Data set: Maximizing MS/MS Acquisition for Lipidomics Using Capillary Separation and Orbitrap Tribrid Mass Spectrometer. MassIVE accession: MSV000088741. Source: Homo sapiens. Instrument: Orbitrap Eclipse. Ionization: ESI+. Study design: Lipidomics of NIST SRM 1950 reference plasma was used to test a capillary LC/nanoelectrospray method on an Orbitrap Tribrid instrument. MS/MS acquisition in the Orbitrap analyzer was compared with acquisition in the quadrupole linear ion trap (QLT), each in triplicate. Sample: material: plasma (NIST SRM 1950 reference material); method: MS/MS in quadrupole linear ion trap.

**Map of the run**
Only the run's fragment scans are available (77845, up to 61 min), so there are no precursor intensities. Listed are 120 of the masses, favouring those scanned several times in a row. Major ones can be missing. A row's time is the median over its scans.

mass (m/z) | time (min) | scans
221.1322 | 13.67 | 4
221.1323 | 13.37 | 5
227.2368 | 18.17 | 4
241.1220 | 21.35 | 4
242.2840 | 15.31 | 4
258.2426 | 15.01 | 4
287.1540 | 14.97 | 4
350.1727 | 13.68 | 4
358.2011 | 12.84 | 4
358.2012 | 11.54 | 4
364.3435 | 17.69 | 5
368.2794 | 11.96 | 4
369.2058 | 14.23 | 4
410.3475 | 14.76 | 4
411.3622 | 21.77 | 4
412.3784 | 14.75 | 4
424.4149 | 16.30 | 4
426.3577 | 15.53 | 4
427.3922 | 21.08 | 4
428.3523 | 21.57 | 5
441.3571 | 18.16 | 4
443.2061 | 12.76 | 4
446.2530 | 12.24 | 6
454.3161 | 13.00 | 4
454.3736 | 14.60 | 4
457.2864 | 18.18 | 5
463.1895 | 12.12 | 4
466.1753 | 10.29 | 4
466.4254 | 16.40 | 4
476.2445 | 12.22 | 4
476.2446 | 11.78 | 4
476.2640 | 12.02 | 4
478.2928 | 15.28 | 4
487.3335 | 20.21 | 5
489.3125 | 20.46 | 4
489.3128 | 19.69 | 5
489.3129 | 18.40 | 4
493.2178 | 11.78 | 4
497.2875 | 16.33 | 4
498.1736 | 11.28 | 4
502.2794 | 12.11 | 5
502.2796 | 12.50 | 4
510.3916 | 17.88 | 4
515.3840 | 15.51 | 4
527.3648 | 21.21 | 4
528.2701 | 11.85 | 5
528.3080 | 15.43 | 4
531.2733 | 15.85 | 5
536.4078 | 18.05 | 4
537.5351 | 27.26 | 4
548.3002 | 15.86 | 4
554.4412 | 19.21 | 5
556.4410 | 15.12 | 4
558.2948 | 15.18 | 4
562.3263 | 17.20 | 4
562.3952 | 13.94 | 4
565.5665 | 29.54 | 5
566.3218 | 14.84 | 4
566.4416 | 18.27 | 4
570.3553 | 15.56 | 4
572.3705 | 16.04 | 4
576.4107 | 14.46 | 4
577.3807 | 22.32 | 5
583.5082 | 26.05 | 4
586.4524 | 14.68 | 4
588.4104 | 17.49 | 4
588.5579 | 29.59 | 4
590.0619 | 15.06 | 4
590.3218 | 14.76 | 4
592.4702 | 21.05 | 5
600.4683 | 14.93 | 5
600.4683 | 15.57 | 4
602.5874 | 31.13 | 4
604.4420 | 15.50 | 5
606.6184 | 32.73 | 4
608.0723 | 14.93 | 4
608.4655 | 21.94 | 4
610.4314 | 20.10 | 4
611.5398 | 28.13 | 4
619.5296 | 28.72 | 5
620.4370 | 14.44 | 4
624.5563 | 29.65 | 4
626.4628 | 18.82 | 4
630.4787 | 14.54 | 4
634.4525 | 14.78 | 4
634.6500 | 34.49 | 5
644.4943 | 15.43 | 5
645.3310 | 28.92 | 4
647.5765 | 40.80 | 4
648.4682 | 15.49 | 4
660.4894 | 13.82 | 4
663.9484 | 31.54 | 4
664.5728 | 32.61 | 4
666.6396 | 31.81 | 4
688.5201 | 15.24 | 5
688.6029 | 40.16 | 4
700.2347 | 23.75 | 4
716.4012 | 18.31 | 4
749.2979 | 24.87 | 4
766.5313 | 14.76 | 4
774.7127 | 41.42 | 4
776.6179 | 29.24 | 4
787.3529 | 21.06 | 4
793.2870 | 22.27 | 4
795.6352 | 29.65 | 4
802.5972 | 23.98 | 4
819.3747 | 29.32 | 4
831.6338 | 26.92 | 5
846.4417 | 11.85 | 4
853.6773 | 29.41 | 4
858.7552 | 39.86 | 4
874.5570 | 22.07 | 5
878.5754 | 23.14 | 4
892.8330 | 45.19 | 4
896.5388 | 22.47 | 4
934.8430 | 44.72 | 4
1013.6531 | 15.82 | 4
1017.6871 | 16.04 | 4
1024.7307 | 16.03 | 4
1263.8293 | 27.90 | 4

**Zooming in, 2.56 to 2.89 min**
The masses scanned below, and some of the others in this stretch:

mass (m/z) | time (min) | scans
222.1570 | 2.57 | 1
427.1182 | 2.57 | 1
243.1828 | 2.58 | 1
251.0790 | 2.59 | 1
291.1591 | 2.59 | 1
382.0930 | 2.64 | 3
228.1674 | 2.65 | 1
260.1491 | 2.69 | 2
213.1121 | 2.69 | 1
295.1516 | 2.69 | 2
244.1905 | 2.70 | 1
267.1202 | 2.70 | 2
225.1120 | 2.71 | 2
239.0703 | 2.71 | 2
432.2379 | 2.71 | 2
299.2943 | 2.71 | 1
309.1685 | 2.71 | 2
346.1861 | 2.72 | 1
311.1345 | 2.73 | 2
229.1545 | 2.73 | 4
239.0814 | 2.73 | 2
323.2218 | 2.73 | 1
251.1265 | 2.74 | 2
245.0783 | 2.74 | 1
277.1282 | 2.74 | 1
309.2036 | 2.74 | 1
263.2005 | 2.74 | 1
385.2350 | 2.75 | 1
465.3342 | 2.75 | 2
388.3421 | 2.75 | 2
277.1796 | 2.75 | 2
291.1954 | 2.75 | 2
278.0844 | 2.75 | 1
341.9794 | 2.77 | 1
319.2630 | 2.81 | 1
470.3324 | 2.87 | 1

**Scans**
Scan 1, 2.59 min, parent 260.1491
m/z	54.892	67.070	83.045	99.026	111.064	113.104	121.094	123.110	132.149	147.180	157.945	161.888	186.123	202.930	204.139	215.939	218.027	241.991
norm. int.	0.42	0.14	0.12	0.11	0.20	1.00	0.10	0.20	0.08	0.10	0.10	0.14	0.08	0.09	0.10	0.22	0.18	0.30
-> Tentative composition C12H22NO5+. This scan alone may not settle the call. Much of the strong signal is not assigned to this ion.

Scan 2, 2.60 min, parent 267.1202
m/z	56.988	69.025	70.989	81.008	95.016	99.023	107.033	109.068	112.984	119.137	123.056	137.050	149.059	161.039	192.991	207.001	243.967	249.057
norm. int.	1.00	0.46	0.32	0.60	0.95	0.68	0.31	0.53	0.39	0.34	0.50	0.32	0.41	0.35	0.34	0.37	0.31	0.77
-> Not annotated.

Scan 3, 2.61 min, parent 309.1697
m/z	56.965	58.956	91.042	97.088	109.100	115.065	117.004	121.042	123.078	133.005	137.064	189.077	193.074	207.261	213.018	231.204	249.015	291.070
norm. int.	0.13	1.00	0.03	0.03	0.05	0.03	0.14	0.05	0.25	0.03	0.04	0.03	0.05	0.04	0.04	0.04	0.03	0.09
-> Tentative composition C17H25O5+. This ion alone may not settle the call. Much of the strong signal is not assigned to this ion.

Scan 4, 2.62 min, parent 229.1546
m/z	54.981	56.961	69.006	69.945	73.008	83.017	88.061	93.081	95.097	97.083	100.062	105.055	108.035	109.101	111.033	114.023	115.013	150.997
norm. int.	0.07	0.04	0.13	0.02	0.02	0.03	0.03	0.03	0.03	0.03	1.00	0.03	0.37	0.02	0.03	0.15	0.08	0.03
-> Tentative composition C11H21N2O3+. This scan alone may not settle the call.
Peaks: 115.013 C3H3N2O3+ loss of C8H18

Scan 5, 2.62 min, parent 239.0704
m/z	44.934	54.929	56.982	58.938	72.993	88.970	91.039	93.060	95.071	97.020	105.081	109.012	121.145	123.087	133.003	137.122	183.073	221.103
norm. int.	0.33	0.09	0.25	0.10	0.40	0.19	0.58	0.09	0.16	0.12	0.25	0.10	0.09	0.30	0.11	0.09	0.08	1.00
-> Tentative composition C15H11O3+. This scan alone may not settle the call.

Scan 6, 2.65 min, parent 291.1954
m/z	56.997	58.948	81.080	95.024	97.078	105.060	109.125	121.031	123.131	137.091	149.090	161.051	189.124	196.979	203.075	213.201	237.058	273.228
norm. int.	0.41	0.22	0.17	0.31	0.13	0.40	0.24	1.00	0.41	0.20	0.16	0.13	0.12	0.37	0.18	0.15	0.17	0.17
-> No annotation.

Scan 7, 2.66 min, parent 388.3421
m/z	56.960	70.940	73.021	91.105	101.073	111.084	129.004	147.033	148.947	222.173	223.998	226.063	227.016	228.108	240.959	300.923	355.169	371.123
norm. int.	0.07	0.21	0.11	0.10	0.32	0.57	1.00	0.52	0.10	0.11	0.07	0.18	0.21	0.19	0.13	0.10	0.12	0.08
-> Tentative composition C22H46NO4+. This scan alone may not settle the call. Much of the strong signal is not assigned to this ion.

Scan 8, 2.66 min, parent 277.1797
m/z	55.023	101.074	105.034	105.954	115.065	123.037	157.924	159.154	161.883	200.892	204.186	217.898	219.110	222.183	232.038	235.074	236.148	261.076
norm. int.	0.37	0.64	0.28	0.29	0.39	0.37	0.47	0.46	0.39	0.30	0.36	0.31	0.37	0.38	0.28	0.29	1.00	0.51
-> Tentative composition C17H25O3+. This scan alone may not settle the call. Much of the strong signal is not assigned to this ion.

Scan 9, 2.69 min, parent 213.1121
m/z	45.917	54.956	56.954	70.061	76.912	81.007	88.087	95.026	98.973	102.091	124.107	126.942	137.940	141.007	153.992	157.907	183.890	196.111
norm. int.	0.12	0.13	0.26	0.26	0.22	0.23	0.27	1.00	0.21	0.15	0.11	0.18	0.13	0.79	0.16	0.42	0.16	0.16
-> Unassigned.

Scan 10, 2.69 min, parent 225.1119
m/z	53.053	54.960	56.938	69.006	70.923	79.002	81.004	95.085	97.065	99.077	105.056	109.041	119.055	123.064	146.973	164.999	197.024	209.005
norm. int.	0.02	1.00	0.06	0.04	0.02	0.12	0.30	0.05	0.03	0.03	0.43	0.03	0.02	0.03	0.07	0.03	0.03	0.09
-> Composition C12H17O4+; not identified further. This scan alone may not settle the call.

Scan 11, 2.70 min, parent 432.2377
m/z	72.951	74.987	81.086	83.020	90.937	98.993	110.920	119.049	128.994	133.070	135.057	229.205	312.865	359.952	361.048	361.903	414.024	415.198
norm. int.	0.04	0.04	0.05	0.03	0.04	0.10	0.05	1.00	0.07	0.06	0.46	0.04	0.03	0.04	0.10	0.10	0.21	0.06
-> Tentative composition C24H34NO6+.
Peaks: 119.049 C8H7O+

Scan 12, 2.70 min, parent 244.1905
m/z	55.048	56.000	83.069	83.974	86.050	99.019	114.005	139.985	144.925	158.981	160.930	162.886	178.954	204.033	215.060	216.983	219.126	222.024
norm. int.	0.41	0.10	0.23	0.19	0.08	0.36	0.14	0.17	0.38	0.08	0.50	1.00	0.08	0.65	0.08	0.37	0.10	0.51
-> Tentative composition C13H26NO3+. Much of the strong signal is not assigned to this ion.

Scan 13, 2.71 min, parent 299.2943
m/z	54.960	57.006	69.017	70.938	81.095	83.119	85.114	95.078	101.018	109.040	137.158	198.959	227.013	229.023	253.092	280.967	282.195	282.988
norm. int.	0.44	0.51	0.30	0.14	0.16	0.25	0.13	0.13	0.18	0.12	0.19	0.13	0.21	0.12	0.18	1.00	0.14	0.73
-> Tentative composition C19H39O2+.

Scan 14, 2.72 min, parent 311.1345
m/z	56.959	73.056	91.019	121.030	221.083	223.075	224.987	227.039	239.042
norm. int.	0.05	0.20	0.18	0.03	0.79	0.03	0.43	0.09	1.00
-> Reads as siloxane background ion. This scan alone may not settle the call.

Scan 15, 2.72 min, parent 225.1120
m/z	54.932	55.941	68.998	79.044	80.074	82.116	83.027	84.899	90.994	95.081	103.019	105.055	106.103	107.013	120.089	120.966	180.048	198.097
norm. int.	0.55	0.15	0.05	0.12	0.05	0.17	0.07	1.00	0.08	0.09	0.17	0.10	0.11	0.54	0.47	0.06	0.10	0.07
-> Composition C12H17O4+; not identified further. This scan alone may not settle the call. Much of the strong signal is not assigned to this ion.

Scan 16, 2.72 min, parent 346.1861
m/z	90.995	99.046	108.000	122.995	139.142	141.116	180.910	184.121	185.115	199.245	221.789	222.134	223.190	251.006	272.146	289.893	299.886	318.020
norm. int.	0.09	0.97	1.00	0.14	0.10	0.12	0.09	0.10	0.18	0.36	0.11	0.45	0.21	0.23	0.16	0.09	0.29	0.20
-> Tentative composition C16H28NO7+. Much of the strong signal is not assigned to this ion.

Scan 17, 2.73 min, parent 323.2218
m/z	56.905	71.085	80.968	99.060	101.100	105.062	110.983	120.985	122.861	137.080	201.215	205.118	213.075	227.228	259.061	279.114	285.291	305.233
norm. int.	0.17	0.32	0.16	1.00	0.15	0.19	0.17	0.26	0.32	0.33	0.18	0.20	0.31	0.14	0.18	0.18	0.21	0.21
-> Tentative composition C19H31O4+.

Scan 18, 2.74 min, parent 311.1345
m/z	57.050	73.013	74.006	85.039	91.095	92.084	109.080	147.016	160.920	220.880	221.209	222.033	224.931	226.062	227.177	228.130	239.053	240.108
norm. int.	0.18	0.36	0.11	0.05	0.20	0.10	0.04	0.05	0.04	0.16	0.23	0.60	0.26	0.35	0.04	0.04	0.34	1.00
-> Reads as siloxane background ion. This scan alone may not settle the call.

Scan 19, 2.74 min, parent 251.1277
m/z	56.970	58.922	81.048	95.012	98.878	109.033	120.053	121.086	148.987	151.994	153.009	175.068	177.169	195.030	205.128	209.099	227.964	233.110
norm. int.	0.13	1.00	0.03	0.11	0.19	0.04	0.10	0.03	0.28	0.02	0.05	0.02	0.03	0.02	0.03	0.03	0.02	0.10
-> Tentative composition C14H19O4+. Much of the strong signal is not assigned to this ion.

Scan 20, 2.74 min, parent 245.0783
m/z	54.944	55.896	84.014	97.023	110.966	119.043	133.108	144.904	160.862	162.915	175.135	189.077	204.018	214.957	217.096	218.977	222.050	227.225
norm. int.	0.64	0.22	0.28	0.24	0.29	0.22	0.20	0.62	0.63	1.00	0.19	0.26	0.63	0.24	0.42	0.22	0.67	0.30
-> Tentative composition C12H14NaO4+. This scan alone may not settle the call. Much of the strong signal is not assigned to this ion.

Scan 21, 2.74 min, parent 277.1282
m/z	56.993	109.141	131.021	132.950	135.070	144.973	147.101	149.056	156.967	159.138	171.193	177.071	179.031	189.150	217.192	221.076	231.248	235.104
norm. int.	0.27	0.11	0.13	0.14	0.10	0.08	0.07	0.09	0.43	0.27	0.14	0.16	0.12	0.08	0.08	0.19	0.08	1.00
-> No confident match or formula.

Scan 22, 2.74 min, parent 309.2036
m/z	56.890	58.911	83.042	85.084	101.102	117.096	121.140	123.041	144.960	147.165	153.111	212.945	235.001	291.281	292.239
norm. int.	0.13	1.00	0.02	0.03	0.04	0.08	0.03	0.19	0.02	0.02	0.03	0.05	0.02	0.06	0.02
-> Tentative composition C16H30NaO4+. This ion alone may not settle the call. Much of the strong signal is not assigned to this ion.

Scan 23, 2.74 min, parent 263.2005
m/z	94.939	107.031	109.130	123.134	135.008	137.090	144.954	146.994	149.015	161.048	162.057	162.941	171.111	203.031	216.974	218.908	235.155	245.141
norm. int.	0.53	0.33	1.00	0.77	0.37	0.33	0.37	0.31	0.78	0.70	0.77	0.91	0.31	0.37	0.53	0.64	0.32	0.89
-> Tentative composition C17H27O2+. Much of the strong signal is not assigned to this ion.

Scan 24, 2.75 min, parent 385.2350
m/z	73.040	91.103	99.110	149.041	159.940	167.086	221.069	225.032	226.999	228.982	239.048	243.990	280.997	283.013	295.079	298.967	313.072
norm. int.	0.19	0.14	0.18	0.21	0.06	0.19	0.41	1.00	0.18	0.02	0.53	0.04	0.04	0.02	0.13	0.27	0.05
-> Tentative composition C22H34NaO4+. This ion alone may not settle the call. Much of the strong signal is not assigned to this ion.

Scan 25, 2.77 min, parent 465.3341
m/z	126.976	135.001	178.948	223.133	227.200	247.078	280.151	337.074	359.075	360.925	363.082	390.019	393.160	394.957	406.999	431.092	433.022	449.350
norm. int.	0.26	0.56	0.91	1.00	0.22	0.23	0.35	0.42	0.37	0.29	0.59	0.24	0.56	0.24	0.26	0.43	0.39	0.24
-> Tentative composition C26H50KO4+. This ion alone may not settle the call. Much of the strong signal is not assigned to this ion.

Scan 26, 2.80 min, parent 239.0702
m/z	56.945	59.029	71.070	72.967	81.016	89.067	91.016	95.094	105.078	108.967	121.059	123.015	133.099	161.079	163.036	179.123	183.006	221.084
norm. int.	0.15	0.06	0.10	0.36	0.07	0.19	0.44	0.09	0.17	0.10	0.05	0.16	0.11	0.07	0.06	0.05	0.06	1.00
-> Tentative composition C15H11O3+. This scan alone may not settle the call. Much of the strong signal is not assigned to this ion.

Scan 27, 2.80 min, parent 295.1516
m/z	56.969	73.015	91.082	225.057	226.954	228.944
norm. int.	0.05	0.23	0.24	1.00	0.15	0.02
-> Tentative composition C14H24NaO5+. This ion alone may not settle the call. Much of the strong signal is not assigned to this ion.

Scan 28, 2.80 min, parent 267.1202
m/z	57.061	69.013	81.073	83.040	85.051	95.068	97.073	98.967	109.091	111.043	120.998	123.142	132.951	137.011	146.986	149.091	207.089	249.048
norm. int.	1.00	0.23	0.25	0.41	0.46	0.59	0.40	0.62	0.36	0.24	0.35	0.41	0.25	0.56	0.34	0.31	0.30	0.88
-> Tentative composition C12H20NaO5+. This ion alone may not settle the call. Much of the strong signal is not assigned to this ion.

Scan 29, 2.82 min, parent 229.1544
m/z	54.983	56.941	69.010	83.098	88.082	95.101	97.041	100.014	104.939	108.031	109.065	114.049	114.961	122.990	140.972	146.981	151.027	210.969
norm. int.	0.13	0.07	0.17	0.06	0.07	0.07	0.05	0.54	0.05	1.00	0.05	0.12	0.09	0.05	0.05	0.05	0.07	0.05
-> Tentative composition C11H21N2O3+. This scan alone may not settle the call.
Peaks: 108.031 C5H4N2O+•; 109.065 C7H9O+ loss of C4H12N2O2

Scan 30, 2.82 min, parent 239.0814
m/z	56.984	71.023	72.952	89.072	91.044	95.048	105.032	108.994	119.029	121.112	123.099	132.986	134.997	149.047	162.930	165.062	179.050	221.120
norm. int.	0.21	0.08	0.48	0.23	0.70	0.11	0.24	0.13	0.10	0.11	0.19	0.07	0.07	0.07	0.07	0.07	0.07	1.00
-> Tentative composition C14H11N2O2+. This scan alone may not settle the call.

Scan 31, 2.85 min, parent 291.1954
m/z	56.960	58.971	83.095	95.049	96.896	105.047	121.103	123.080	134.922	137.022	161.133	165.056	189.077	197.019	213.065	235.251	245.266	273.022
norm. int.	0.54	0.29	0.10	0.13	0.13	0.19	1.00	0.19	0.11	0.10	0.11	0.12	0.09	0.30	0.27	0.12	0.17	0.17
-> Tentative composition C18H27O3+. Much of the strong signal is not assigned to this ion.

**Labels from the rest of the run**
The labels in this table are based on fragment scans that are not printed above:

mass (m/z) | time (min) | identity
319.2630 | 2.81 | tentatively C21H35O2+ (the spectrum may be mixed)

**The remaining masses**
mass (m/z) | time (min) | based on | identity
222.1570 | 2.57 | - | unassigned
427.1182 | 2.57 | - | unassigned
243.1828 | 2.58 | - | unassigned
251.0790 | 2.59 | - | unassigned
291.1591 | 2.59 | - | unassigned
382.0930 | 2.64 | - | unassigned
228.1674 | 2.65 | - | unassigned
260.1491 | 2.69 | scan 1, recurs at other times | tentatively C12H22NO5+ (the spectrum may be mixed) (perhaps background, or a peak's tail)
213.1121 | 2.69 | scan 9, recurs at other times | unassigned (perhaps background, or a peak's tail)
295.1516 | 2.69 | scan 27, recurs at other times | tentatively C14H24NaO5+ (the spectrum may be mixed) (perhaps background, or a peak's tail)
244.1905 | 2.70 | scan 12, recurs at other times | tentatively C13H26NO3+ (the spectrum may be mixed) (perhaps background, or a peak's tail)
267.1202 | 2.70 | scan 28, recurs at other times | tentatively C12H20NaO5+ (the spectrum may be mixed) (perhaps background, or a peak's tail)
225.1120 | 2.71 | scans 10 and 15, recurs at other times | probably C12H17O4+ (perhaps background, or a peak's tail)
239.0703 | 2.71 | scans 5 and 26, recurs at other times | tentatively C15H11O3+ (perhaps background, or a peak's tail)
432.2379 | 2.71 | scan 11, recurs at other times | tentatively C24H34NO6+ (perhaps background, or a peak's tail)
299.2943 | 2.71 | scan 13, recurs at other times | tentatively C19H39O2+ (perhaps background, or a peak's tail)
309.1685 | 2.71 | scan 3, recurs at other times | tentatively C17H25O5+ (the spectrum may be mixed) (perhaps background, or a peak's tail)
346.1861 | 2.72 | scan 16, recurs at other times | tentatively C16H28NO7+ (the spectrum may be mixed) (perhaps background, or a peak's tail)
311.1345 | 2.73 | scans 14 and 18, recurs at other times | probably a siloxane background ion (perhaps background, or a peak's tail)
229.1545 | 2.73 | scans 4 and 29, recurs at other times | tentatively C11H21N2O3+ (perhaps background, or a peak's tail)
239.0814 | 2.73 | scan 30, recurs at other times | tentatively C14H11N2O2+ (perhaps background, or a peak's tail)
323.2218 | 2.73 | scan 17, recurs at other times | tentatively C19H31O4+ (perhaps background, or a peak's tail)
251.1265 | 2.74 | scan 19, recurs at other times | tentatively C14H19O4+ (the spectrum may be mixed) (perhaps background, or a peak's tail)
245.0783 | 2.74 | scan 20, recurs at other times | tentatively C12H14NaO4+ (the spectrum may be mixed) (perhaps background, or a peak's tail)
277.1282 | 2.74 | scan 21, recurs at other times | unassigned (perhaps background, or a peak's tail)
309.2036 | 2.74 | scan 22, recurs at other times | tentatively C16H30NaO4+ (the spectrum may be mixed) (perhaps background, or a peak's tail)
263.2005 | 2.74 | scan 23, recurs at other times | tentatively C17H27O2+ (the spectrum may be mixed) (perhaps background, or a peak's tail)
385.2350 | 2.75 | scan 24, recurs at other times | tentatively C22H34NaO4+ (the spectrum may be mixed) (perhaps background, or a peak's tail)
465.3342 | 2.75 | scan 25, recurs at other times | tentatively C26H50KO4+ (the spectrum may be mixed) (perhaps background, or a peak's tail)
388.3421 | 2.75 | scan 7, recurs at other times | tentatively C22H46NO4+ (the spectrum may be mixed) (perhaps background, or a peak's tail)
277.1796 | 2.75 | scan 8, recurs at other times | tentatively C17H25O3+ (the spectrum may be mixed) (perhaps background, or a peak's tail)
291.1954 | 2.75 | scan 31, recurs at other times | tentatively C18H27O3+ (the spectrum may be mixed) (perhaps background, or a peak's tail)
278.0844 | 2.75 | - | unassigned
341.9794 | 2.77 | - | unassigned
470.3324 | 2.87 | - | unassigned